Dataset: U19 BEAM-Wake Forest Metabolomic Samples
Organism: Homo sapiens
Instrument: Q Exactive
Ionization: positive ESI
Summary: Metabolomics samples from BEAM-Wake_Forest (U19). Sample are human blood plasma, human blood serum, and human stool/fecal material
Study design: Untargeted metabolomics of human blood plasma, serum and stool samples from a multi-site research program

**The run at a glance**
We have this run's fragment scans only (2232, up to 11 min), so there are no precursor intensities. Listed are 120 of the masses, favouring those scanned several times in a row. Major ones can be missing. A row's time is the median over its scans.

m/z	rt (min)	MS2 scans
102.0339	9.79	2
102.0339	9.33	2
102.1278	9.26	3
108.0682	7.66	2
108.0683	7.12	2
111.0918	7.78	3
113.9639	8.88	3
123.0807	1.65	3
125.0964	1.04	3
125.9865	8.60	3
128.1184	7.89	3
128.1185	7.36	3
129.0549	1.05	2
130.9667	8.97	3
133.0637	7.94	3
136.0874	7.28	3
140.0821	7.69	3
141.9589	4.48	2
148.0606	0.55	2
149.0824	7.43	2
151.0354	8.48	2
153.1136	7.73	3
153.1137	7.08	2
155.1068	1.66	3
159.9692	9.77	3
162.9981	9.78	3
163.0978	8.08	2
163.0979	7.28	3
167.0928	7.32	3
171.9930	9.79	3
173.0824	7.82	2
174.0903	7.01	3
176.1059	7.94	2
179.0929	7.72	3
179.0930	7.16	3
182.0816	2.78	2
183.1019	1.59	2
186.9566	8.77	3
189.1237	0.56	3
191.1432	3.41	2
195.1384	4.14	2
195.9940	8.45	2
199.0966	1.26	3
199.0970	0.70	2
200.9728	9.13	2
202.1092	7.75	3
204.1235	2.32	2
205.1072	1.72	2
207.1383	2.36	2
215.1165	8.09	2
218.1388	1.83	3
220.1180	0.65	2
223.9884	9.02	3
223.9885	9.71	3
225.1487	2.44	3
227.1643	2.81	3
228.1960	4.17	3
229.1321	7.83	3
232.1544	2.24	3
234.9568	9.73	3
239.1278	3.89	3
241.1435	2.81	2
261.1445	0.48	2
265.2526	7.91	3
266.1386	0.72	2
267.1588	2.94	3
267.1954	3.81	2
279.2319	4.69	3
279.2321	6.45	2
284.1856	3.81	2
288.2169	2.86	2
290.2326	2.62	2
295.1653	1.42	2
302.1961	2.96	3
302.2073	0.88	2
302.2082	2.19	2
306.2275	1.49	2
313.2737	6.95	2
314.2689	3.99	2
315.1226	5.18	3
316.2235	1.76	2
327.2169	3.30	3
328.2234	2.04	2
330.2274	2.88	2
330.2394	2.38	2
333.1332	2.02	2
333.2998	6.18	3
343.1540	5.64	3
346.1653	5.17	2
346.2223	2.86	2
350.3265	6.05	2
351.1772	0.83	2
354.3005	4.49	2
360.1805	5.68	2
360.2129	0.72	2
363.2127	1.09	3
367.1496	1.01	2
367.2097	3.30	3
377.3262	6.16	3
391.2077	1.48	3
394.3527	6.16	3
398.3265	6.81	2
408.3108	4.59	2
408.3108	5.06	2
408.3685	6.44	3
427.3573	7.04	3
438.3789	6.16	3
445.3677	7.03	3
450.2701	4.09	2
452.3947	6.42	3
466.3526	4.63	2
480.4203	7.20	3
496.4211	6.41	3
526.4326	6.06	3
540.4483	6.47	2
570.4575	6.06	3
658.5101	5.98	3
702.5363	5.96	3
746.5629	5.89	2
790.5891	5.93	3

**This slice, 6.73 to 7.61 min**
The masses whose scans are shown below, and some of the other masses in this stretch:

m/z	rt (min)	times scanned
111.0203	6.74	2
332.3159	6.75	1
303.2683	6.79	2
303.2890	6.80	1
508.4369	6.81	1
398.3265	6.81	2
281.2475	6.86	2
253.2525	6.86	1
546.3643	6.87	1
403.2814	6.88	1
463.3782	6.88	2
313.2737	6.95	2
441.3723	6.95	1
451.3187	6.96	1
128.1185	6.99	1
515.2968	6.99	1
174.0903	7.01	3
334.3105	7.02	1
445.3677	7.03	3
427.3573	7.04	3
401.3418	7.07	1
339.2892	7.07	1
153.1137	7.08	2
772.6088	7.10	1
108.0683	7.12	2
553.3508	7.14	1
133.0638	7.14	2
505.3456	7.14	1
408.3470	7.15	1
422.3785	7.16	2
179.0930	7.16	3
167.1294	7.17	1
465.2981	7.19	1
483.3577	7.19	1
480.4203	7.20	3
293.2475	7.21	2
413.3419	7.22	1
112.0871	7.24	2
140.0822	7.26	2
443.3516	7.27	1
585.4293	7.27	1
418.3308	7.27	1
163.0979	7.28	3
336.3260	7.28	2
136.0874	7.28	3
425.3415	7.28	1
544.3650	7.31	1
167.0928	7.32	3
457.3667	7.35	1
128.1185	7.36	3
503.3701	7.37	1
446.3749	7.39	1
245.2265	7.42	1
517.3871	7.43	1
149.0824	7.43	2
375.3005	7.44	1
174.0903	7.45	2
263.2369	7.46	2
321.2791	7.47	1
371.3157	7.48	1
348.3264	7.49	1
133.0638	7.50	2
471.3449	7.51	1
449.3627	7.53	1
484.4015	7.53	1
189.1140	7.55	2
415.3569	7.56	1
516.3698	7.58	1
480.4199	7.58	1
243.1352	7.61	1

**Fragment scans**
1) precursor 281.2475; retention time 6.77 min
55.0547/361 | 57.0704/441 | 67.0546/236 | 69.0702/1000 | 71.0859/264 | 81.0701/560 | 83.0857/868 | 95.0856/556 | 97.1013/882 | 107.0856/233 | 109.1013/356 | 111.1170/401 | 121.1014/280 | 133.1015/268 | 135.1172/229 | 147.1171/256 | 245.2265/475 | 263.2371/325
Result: Ion formula C18H33O2+; adduct and structure open. (p = 1.00).
Peak formulas, by exact mass: 263.2371 C18H31O+ (H2O lost); 245.2265 C18H29+ (2 H2O lost); 147.1171 C11H15+; 135.1172 C10H15+ (C8H18O2 lost); 133.1015 C10H13+; 121.1014 C9H13+ (C9H20O2 lost); 111.1170 C8H15+ (C10H18O2 lost); 109.1013 C8H13+ (C10H20O2 lost); 107.0856 C8H11+ (C10H22O2 lost); 97.1013 C7H13+ (C11H20O2 lost); 95.0856 C7H11+ (C11H22O2 lost); 83.0857 C6H11+ (C12H22O2 lost); 81.0701 C6H9+; 71.0859 C5H11+; 69.0702 C5H9+; 67.0546 C5H7+; 57.0704 C4H9+; 55.0547 C4H7+

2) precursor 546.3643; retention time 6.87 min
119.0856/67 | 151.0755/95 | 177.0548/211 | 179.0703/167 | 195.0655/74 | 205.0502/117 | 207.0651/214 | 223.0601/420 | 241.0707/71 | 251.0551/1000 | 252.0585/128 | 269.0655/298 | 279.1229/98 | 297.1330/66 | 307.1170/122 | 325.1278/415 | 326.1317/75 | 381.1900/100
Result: Likely formula C28H48O9 ([M+NH4]+, ion C28H52NO9+). (p = 0.87).
Peak formulas, by exact mass: 297.1330 C15H21O6+; 279.1229 C15H19O5+; 269.0655 C12H13O7+; 251.0551 C12H11O6+; 241.0707 C11H13O6+; 223.0601 C11H11O5+; 207.0651 C11H11O4+; 205.0502 C11H9O4+; 195.0655 C10H11O4+; 179.0703 C10H11O3+; 177.0548 C10H9O3+; 151.0755 C9H11O2+; 119.0856 C9H11+

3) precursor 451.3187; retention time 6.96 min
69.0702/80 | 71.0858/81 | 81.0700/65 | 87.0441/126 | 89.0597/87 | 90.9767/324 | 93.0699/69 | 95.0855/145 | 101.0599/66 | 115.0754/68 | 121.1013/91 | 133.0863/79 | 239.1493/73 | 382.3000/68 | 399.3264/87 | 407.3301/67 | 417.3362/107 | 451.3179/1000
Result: Mass differences fit CO2 to 407.3301. Small ions: 133.0863 C6H13O3+, 121.1013 C9H13+, 115.0754 C6H11O2+, 101.0599 C5H9O2+, 95.0855 C7H11+, 93.0699 C7H9+, 89.0597 C4H9O2+, 87.0441 C4H7O2+, 81.0700 C6H9+, 71.0858 C5H11+, 69.0702 C5H9+. Commonly read as 133.0863 (polyethylene glycol unit), 89.0597 (polyethylene glycol unit), though other structures fit.

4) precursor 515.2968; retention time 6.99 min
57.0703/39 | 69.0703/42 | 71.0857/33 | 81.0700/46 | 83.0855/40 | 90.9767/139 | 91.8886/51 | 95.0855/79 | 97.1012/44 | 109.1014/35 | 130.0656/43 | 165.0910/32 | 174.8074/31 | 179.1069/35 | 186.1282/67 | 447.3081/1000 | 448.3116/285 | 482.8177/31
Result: Small ions: 95.0855 C7H11+. Tentative formulas, best first: C25H43N2O9+, score 0.14.

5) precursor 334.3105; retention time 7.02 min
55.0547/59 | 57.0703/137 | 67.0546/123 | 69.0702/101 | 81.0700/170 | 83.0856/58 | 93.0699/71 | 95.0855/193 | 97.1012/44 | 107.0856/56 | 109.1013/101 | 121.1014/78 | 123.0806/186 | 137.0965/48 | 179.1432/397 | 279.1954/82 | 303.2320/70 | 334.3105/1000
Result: Ion formula C22H40NO+; adduct and structure open. A better scan would help confirm this. (p = 0.98).
Peak formulas, by exact mass: 334.3105 precursor; 179.1432 C12H19O+ (C10H21N lost); 137.0965 C9H13O+ (C13H27N lost); 123.0806 C8H11O+; 121.1014 C9H13+; 109.1013 C8H13+; 107.0856 C8H11+; 97.1012 C7H13+; 95.0855 C7H11+; 93.0699 C7H9+; 83.0856 C6H11+; 81.0700 C6H9+; 69.0702 C5H9+; 67.0546 C5H7+; 57.0703 C4H9+; 55.0547 C4H7+

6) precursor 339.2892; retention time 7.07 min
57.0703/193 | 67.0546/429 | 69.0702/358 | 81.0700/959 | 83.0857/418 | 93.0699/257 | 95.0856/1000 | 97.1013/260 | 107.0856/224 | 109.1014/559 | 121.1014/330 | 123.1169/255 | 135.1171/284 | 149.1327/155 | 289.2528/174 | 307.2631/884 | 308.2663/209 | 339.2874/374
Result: Ion formula C21H39O3+; adduct and structure open. (p = 1.00).
Peak formulas, by exact mass: 339.2874 precursor; 307.2631 C20H35O2+ (CH4O lost); 289.2528 C20H33O+; 149.1327 C11H17+ (C10H22O3 lost); 135.1171 C10H15+; 123.1169 C9H15+; 121.1014 C9H13+; 109.1014 C8H13+; 107.0856 C8H11+; 97.1013 C7H13+; 95.0856 C7H11+; 93.0699 C7H9+; 83.0857 C6H11+; 81.0700 C6H9+; 69.0702 C5H9+; 67.0546 C5H7+; 57.0703 C4H9+

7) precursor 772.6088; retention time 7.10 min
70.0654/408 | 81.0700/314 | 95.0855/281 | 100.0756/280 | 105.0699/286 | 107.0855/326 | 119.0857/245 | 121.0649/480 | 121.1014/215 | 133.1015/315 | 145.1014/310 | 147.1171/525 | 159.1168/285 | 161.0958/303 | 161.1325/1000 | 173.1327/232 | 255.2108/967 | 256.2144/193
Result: Small ions: 173.1327 C13H17+, 161.1325 C12H17+, 159.1168 C12H15+, 147.1171 C11H15+, 145.1014 C11H13+, 133.1015 C10H13+, 121.1014 C9H13+, 121.0649 C8H9O+, 119.0857 C9H11+, 107.0855 C8H11+, 105.0699 C8H9+, 100.0756 C5H10NO+, 95.0855 C7H11+, 81.0700 C6H9+, 70.0654 C4H8N+. Commonly read as 70.0654 (proline immonium), though other structures fit.

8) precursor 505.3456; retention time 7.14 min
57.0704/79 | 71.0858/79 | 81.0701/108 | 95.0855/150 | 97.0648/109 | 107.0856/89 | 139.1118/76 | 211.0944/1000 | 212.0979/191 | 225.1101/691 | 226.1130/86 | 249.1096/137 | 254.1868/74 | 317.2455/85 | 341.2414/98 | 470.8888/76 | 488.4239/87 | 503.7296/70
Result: Small ions: 139.1118 C9H15O+, 107.0856 C8H11+, 97.0648 C6H9O+, 95.0855 C7H11+, 81.0701 C6H9+, 71.0858 C5H11+, 57.0704 C4H9+.

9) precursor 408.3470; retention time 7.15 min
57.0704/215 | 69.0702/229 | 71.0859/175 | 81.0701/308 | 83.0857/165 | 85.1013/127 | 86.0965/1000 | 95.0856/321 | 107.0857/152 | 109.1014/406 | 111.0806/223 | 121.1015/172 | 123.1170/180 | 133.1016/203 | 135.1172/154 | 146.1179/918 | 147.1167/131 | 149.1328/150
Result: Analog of FA 18:2 amide of leucine; mass difference +14.0157, +CH2. Likely C25H45NO3, observed as [M+H]+. The scaffold is a hypothesis.
Peak formulas, by exact mass: 149.1328 C11H17+; 147.1167 C11H15+; 146.1179 C7H16NO2+; 135.1172 C10H15+; 133.1016 C10H13+; 123.1170 C9H15+; 121.1015 C9H13+; 111.0806 C7H11O+; 109.1014 C8H13+; 107.0857 C8H11+; 95.0856 C7H11+; 86.0965 C5H12N+; 85.1013 C6H13+; 83.0857 C6H11+; 81.0701 C6H9+; 71.0859 C5H11+; 69.0702 C5H9+; 57.0704 C4H9+

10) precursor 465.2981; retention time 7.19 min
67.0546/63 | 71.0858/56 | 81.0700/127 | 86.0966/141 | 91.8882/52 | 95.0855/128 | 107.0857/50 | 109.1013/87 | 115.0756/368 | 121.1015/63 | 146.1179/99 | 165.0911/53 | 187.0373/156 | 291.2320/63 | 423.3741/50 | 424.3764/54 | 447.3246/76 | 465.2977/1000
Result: Small ions: 146.1179 C7H16NO2+, 121.1015 C9H13+, 115.0756 C6H11O2+, 109.1013 C8H13+, 107.0857 C8H11+, 95.0855 C7H11+, 86.0966 C5H12N+, 81.0700 C6H9+, 71.0858 C5H11+, 67.0546 C5H7+. Commonly read as 86.0966 (leucine or isoleucine immonium), though other structures fit.

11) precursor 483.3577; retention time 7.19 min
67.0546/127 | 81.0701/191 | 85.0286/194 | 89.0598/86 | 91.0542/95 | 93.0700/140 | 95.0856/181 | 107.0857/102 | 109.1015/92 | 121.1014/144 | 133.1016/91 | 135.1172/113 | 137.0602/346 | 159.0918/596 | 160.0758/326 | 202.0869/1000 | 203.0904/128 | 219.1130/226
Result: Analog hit: FA 18:1 amide of tryptophan | [M+H]+ | delta +14.0157 | +CH2. That gives C30H46N2O3 ([M+H]+). The scaffold is a hypothesis.
Peak formulas, by exact mass: 219.1130 C12H15N2O2+; 202.0869 C12H12NO2+; 160.0758 C10H10NO+; 159.0918 C10H11N2+; 135.1172 C10H15+; 121.1014 C9H13+; 109.1015 C8H13+; 107.0857 C8H11+; 95.0856 C7H11+; 93.0700 C7H9+; 81.0701 C6H9+; 67.0546 C5H7+

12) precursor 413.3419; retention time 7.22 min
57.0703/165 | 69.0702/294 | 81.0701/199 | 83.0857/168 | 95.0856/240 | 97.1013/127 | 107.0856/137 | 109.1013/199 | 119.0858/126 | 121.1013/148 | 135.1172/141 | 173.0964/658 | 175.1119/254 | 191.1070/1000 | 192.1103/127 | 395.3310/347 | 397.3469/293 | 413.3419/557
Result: Ion formula C28H45O2+; adduct and structure open. (p = 1.00). Likely class: Steroids and steroid derivatives.
Peak formulas, by exact mass: 413.3419 precursor; 395.3310 C28H43O+ (H2O lost); 191.1070 C12H15O2+; 175.1119 C12H15O+; 173.0964 C12H13O+; 135.1172 C10H15+; 121.1013 C9H13+; 119.0858 C9H11+; 109.1013 C8H13+; 107.0856 C8H11+; 97.1013 C7H13+; 95.0856 C7H11+; 83.0857 C6H11+; 81.0701 C6H9+; 69.0702 C5H9+; 57.0703 C4H9+

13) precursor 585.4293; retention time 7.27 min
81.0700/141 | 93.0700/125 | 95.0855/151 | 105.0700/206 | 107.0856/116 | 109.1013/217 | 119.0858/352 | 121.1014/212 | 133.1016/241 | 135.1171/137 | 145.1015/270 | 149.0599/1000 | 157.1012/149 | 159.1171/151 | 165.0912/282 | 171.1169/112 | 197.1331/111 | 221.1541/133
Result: Likely formula C40H56O3 ([M+H]+, ion C40H57O3+). (p = 0.94). Likely class: Prenol lipids.
Candidates for C40H56O3 [M+H]+, with the chance of each: 27% capsanthin, CC(C=CC=C(C)C=CC(=O)C1(C)CC(O)CC1(C)C)=CC=CC=C(C)C=CC=C(C)C=CC1=C(C)CC(O)CC1(C)C; 14% CC(=O)CCCC(C)(C)C(=O)C=CC(C)=CC=CC(C)=CC=CC=C(C)C=CC=C(C)C=CC12OC1(C)CCCC2(C)C; 6% Antheraxanthin, CC(C=CC=C(C)C=CC1=C(C)CC(O)CC1(C)C)=CC=CC=C(C)C=CC=C(C)C=CC12OC1(C)CC(O)CC2(C)C; 53% something else
Peak formulas, by exact mass: 221.1541 C14H21O2+; 197.1331 C15H17+; 171.1169 C13H15+; 165.0912 C10H13O2+; 159.1171 C12H15+; 157.1012 C12H13+; 149.0599 C9H9O2+; 145.1015 C11H13+; 135.1171 C10H15+; 133.1016 C10H13+; 121.1014 C9H13+; 119.0858 C9H11+; 109.1013 C8H13+; 107.0856 C8H11+; 105.0700 C8H9+; 95.0855 C7H11+; 93.0700 C7H9+; 81.0700 C6H9+

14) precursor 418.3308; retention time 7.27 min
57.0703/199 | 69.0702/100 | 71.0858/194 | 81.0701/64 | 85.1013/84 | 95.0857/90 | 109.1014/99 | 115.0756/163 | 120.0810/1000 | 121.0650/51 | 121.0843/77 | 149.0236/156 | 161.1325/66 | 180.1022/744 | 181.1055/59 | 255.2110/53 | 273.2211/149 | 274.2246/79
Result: Likely formula C26H43NO3 ([M+H]+, ion C26H44NO3+). (p = 0.93).
Candidates for C26H43NO3 [M+H]+, with the chance of each: 24% methyl (2S)-2-(hexadecanoylamino)-3-phenylpropanoate, CCCCCCCCCCCCCCCC(=O)NC(Cc1ccccc1)C(=O)OC (in silico); 76% something else
Peak formulas, by exact mass: 273.2211 C19H29O+ (C7H15NO2 lost); 255.2110 C19H27+ (C7H17NO3 lost); 180.1022 C10H14NO2+; 161.1325 C12H17+; 149.0236 C8H5O3+; 121.0650 C8H9O+; 120.0810 C8H10N+; 115.0756 C6H11O2+; 109.1014 C8H13+; 95.0857 C7H11+; 85.1013 C6H13+; 81.0701 C6H9+; 71.0858 C5H11+; 69.0702 C5H9+; 57.0703 C4H9+

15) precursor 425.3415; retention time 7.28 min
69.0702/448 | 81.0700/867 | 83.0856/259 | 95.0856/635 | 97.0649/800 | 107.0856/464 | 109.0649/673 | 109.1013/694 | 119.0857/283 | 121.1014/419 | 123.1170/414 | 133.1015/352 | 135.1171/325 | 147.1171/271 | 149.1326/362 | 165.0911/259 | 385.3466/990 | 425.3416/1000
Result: Ion formula C29H45O2+; adduct and structure open. (p = 1.00). Likely class: Steroids and steroid derivatives.
Peak formulas, by exact mass: 425.3416 precursor; 165.0911 C10H13O2+; 149.1326 C11H17+; 147.1171 C11H15+; 135.1171 C10H15+; 133.1015 C10H13+; 123.1170 C9H15+; 121.1014 C9H13+; 119.0857 C9H11+; 109.1013 C8H13+; 109.0649 C7H9O+; 107.0856 C8H11+; 97.0649 C6H9O+; 95.0856 C7H11+; 83.0856 C6H11+; 81.0700 C6H9+; 69.0702 C5H9+

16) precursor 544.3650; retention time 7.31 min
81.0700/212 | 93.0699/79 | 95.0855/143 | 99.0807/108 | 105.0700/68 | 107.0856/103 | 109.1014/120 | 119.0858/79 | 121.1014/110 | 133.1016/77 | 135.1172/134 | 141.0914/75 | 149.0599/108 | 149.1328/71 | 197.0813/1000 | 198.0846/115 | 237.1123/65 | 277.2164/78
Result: Small ions: 149.1328 C11H17+, 141.0914 C8H13O2+, 135.1172 C10H15+, 133.1016 C10H13+, 121.1014 C9H13+, 119.0858 C9H11+, 109.1014 C8H13+, 107.0856 C8H11+, 105.0700 C8H9+, 99.0807 C6H11O+, 95.0855 C7H11+, 93.0699 C7H9+, 81.0700 C6H9+. Tentative formulas, best first: C32H50NO6+, score 0.24.

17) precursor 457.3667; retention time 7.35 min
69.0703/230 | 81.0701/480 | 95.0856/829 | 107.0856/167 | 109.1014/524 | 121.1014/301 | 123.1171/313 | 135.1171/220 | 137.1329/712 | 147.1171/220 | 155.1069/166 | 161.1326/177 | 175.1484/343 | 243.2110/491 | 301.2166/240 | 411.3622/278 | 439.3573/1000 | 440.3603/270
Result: Likely formula C30H48O3 ([M+H]+, ion C30H49O3+). (p = 0.95).
Peak formulas, by exact mass: 439.3573 C30H47O2+ (H2O lost); 411.3622 C29H47O+ (CH2O2 lost); 301.2166 C20H29O2+ (C10H20O lost); 243.2110 C18H27+; 175.1484 C13H19+; 161.1326 C12H17+; 155.1069 C9H15O2+; 147.1171 C11H15+; 137.1329 C10H17+; 135.1171 C10H15+; 123.1171 C9H15+; 121.1014 C9H13+; 109.1014 C8H13+; 107.0856 C8H11+; 95.0856 C7H11+; 81.0701 C6H9+; 69.0703 C5H9+

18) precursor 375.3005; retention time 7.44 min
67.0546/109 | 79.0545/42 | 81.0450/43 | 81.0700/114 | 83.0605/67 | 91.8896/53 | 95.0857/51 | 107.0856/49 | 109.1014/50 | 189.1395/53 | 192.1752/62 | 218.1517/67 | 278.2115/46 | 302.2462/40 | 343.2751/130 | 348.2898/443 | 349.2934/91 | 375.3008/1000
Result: Ion formula probably C23H39N2O2+. (p = 0.59).
Peak formulas, by exact mass: 375.3008 precursor; 348.2898 C22H38NO2+ (HCN lost); 343.2751 C22H35N2O+ (CH4O lost); 278.2115 C17H28NO2+ (C6H11N lost); 192.1752 C13H22N+ (C10H17NO2 lost); 189.1395 C12H17N2+ (C11H22O2 lost); 109.1014 C8H13+; 107.0856 C8H11+; 95.0857 C7H11+; 83.0605 C4H7N2+; 81.0700 C6H9+; 81.0450 C4H5N2+; 79.0545 C6H7+; 67.0546 C5H7+

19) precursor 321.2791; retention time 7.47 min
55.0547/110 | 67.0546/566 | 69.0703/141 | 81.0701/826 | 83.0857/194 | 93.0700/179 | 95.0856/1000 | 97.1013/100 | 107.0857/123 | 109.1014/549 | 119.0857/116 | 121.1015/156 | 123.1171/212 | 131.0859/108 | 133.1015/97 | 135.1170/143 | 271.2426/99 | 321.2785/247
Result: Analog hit: FA 20:2;O | [M+H-H2O]+ | delta +14.0157 | +CH2. Ion formula C21H37O2+. Probably one more CH2 (methylated form or homolog); the site is not known. Treat the relationship as a lead only.
Peak formulas, by exact mass: 321.2785 precursor; 271.2426 C20H31+; 135.1170 C10H15+ (C11H22O2 lost); 133.1015 C10H13+ (C11H24O2 lost); 131.0859 C10H11+; 123.1171 C9H15+ (C12H22O2 lost); 121.1015 C9H13+; 119.0857 C9H11+; 109.1014 C8H13+; 107.0857 C8H11+; 97.1013 C7H13+; 95.0856 C7H11+; 93.0700 C7H9+; 83.0857 C6H11+; 81.0701 C6H9+; 69.0703 C5H9+; 67.0546 C5H7+; 55.0547 C4H7+

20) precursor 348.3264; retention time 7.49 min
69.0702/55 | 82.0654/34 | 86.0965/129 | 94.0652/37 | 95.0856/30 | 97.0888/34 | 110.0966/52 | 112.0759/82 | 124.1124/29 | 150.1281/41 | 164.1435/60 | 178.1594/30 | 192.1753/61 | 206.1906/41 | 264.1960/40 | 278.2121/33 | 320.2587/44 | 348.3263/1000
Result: Ion formula probably C23H42NO+. (p = 0.79).
Peak formulas, by exact mass: 348.3263 precursor; 206.1906 C14H24N+ (C9H18O lost); 192.1753 C13H22N+ (C10H20O lost); 178.1594 C12H20N+ (C11H22O lost); 164.1435 C11H18N+ (C12H24O lost); 150.1281 C10H16N+ (C13H26O lost); 124.1124 C8H14N+; 112.0759 C6H10NO+; 110.0966 C7H12N+; 95.0856 C7H11+; 94.0652 C6H8N+; 86.0965 C5H12N+; 82.0654 C5H8N+; 69.0702 C5H9+

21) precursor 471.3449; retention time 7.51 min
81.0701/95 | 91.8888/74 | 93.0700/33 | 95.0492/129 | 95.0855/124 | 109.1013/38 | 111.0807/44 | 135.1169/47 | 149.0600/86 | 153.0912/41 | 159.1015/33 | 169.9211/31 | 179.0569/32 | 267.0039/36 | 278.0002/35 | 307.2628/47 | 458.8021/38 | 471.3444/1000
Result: Ion formula C28H48NaO4+; adduct and structure open. This ion alone may not settle the call. (p = 0.92).
Peak formulas, by exact mass: 471.3444 precursor; 307.2628 C20H35O2+ (C8H13NaO2 lost); 159.1015 C8H15O3+; 153.0912 C9H13O2+; 149.0600 C9H9O2+; 135.1169 C10H15+; 111.0807 C7H11O+; 109.1013 C8H13+; 95.0855 C7H11+; 95.0492 C6H7O+; 93.0700 C7H9+; 81.0701 C6H9+

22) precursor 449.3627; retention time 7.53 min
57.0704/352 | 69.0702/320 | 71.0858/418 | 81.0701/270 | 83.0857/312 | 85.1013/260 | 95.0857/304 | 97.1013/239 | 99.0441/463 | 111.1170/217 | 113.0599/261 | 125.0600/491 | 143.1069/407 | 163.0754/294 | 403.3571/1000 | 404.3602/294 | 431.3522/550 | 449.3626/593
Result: Ion formula C28H49O4+; adduct and structure open. (p = 0.94).
Peak formulas, by exact mass: 449.3626 precursor; 431.3522 C28H47O3+ (H2O lost); 403.3571 C27H47O2+ (CH2O2 lost); 163.0754 C10H11O2+; 143.1069 C8H15O2+; 125.0600 C7H9O2+; 113.0599 C6H9O2+; 111.1170 C8H15+; 99.0441 C5H7O2+; 97.1013 C7H13+; 95.0857 C7H11+; 85.1013 C6H13+; 83.0857 C6H11+; 81.0701 C6H9+; 71.0858 C5H11+; 69.0702 C5H9+; 57.0704 C4H9+

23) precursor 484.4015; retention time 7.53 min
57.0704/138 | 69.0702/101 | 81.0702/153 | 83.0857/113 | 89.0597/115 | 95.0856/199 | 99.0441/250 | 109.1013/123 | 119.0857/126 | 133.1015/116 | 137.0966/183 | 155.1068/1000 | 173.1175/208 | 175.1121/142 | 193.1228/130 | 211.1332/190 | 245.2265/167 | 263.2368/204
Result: Small ions: 173.1175 C9H17O3+, 155.1068 C9H15O2+, 137.0966 C9H13O+, 133.1015 C10H13+, 119.0857 C9H11+, 109.1013 C8H13+, 99.0441 C5H7O2+, 95.0856 C7H11+, 89.0597 C4H9O2+, 83.0857 C6H11+, 81.0702 C6H9+, 69.0702 C5H9+, 57.0704 C4H9+.

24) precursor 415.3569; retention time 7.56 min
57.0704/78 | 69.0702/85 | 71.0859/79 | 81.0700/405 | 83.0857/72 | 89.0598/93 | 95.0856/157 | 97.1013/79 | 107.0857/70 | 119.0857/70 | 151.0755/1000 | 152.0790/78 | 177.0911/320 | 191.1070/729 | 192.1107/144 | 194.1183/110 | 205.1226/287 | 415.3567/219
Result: Ion formula probably C28H47O2+. (p = 0.58).
Peak formulas, by exact mass: 415.3567 precursor; 205.1226 C13H17O2+; 191.1070 C12H15O2+; 177.0911 C11H13O2+; 151.0755 C9H11O2+; 119.0857 C9H11+; 107.0857 C8H11+; 97.1013 C7H13+; 95.0856 C7H11+; 83.0857 C6H11+; 81.0700 C6H9+; 71.0859 C5H11+; 69.0702 C5H9+; 57.0704 C4H9+

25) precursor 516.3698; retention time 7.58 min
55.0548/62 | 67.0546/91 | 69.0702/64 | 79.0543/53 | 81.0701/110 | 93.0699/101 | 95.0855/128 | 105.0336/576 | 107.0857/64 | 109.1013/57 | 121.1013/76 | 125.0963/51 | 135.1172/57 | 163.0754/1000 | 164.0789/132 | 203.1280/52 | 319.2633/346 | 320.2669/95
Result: Small ions: 135.1172 C10H15+, 125.0963 C8H13O+, 121.1013 C9H13+, 109.1013 C8H13+, 107.0857 C8H11+, 95.0855 C7H11+, 93.0699 C7H9+, 81.0701 C6H9+, 79.0543 C6H7+, 69.0702 C5H9+, 67.0546 C5H7+, 55.0548 C4H7+. Tentative formulas, best first: C31H50NO5+, score 0.18.

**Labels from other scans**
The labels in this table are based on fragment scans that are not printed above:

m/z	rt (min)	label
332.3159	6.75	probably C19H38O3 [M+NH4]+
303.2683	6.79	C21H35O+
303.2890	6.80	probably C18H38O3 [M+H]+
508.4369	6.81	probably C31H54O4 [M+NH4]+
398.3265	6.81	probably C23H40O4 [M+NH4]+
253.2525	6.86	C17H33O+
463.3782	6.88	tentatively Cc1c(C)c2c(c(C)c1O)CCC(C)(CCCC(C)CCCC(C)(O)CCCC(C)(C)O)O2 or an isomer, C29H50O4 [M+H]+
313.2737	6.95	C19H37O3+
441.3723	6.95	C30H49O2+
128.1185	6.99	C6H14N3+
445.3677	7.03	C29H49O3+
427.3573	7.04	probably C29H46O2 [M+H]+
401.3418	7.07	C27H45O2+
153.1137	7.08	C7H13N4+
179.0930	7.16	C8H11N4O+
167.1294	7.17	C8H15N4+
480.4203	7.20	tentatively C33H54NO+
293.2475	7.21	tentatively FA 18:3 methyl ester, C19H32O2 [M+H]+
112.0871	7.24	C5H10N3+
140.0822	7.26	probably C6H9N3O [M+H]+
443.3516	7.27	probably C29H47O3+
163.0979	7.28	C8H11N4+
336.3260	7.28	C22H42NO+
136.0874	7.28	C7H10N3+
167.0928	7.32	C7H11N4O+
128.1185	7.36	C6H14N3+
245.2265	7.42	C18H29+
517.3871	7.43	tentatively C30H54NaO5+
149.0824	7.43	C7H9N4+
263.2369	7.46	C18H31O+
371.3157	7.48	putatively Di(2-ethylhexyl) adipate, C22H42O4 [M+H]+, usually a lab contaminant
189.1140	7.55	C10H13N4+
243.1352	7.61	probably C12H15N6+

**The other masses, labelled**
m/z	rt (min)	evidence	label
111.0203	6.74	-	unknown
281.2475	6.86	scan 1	C18H33O2+
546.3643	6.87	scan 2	probably C28H48O9 [M+NH4]+
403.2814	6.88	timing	probably [M+Na]+ of the molecule that gives 398.3265 (C23H40O4)
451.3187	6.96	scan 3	unknown
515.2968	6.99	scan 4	unknown
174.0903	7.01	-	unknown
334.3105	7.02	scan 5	probably C22H40NO+
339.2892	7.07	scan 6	C21H39O3+
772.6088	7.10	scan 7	unknown
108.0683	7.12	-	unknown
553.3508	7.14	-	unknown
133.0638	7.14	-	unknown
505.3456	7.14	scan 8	unknown
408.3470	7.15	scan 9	probably C25H45NO3 [M+H]+
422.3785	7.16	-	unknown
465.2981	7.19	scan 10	unknown
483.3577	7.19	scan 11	probably C30H46N2O3 [M+H]+
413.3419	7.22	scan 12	C28H45O2+
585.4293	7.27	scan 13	probably C40H56O3 [M+H]+
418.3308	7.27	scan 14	probably C26H43NO3 [M+H]+
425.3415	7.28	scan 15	C29H45O2+
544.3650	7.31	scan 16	unknown
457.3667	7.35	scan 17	probably C30H48O3 [M+H]+
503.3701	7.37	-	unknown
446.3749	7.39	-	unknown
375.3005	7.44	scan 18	tentatively C23H39N2O2+
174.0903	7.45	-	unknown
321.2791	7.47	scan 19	C21H37O2+
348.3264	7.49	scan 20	tentatively C23H42NO+
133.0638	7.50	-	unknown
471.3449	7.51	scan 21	probably C28H48NaO4+
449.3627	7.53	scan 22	C28H49O4+
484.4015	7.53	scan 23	unknown
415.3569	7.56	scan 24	tentatively C28H47O2+
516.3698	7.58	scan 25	unknown
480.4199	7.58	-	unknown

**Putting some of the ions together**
- At 6.81 min, 2 masses probably come from one molecule, C23H40O4: 398.3265 [M+NH4]+ and 403.2814 [M+Na]+.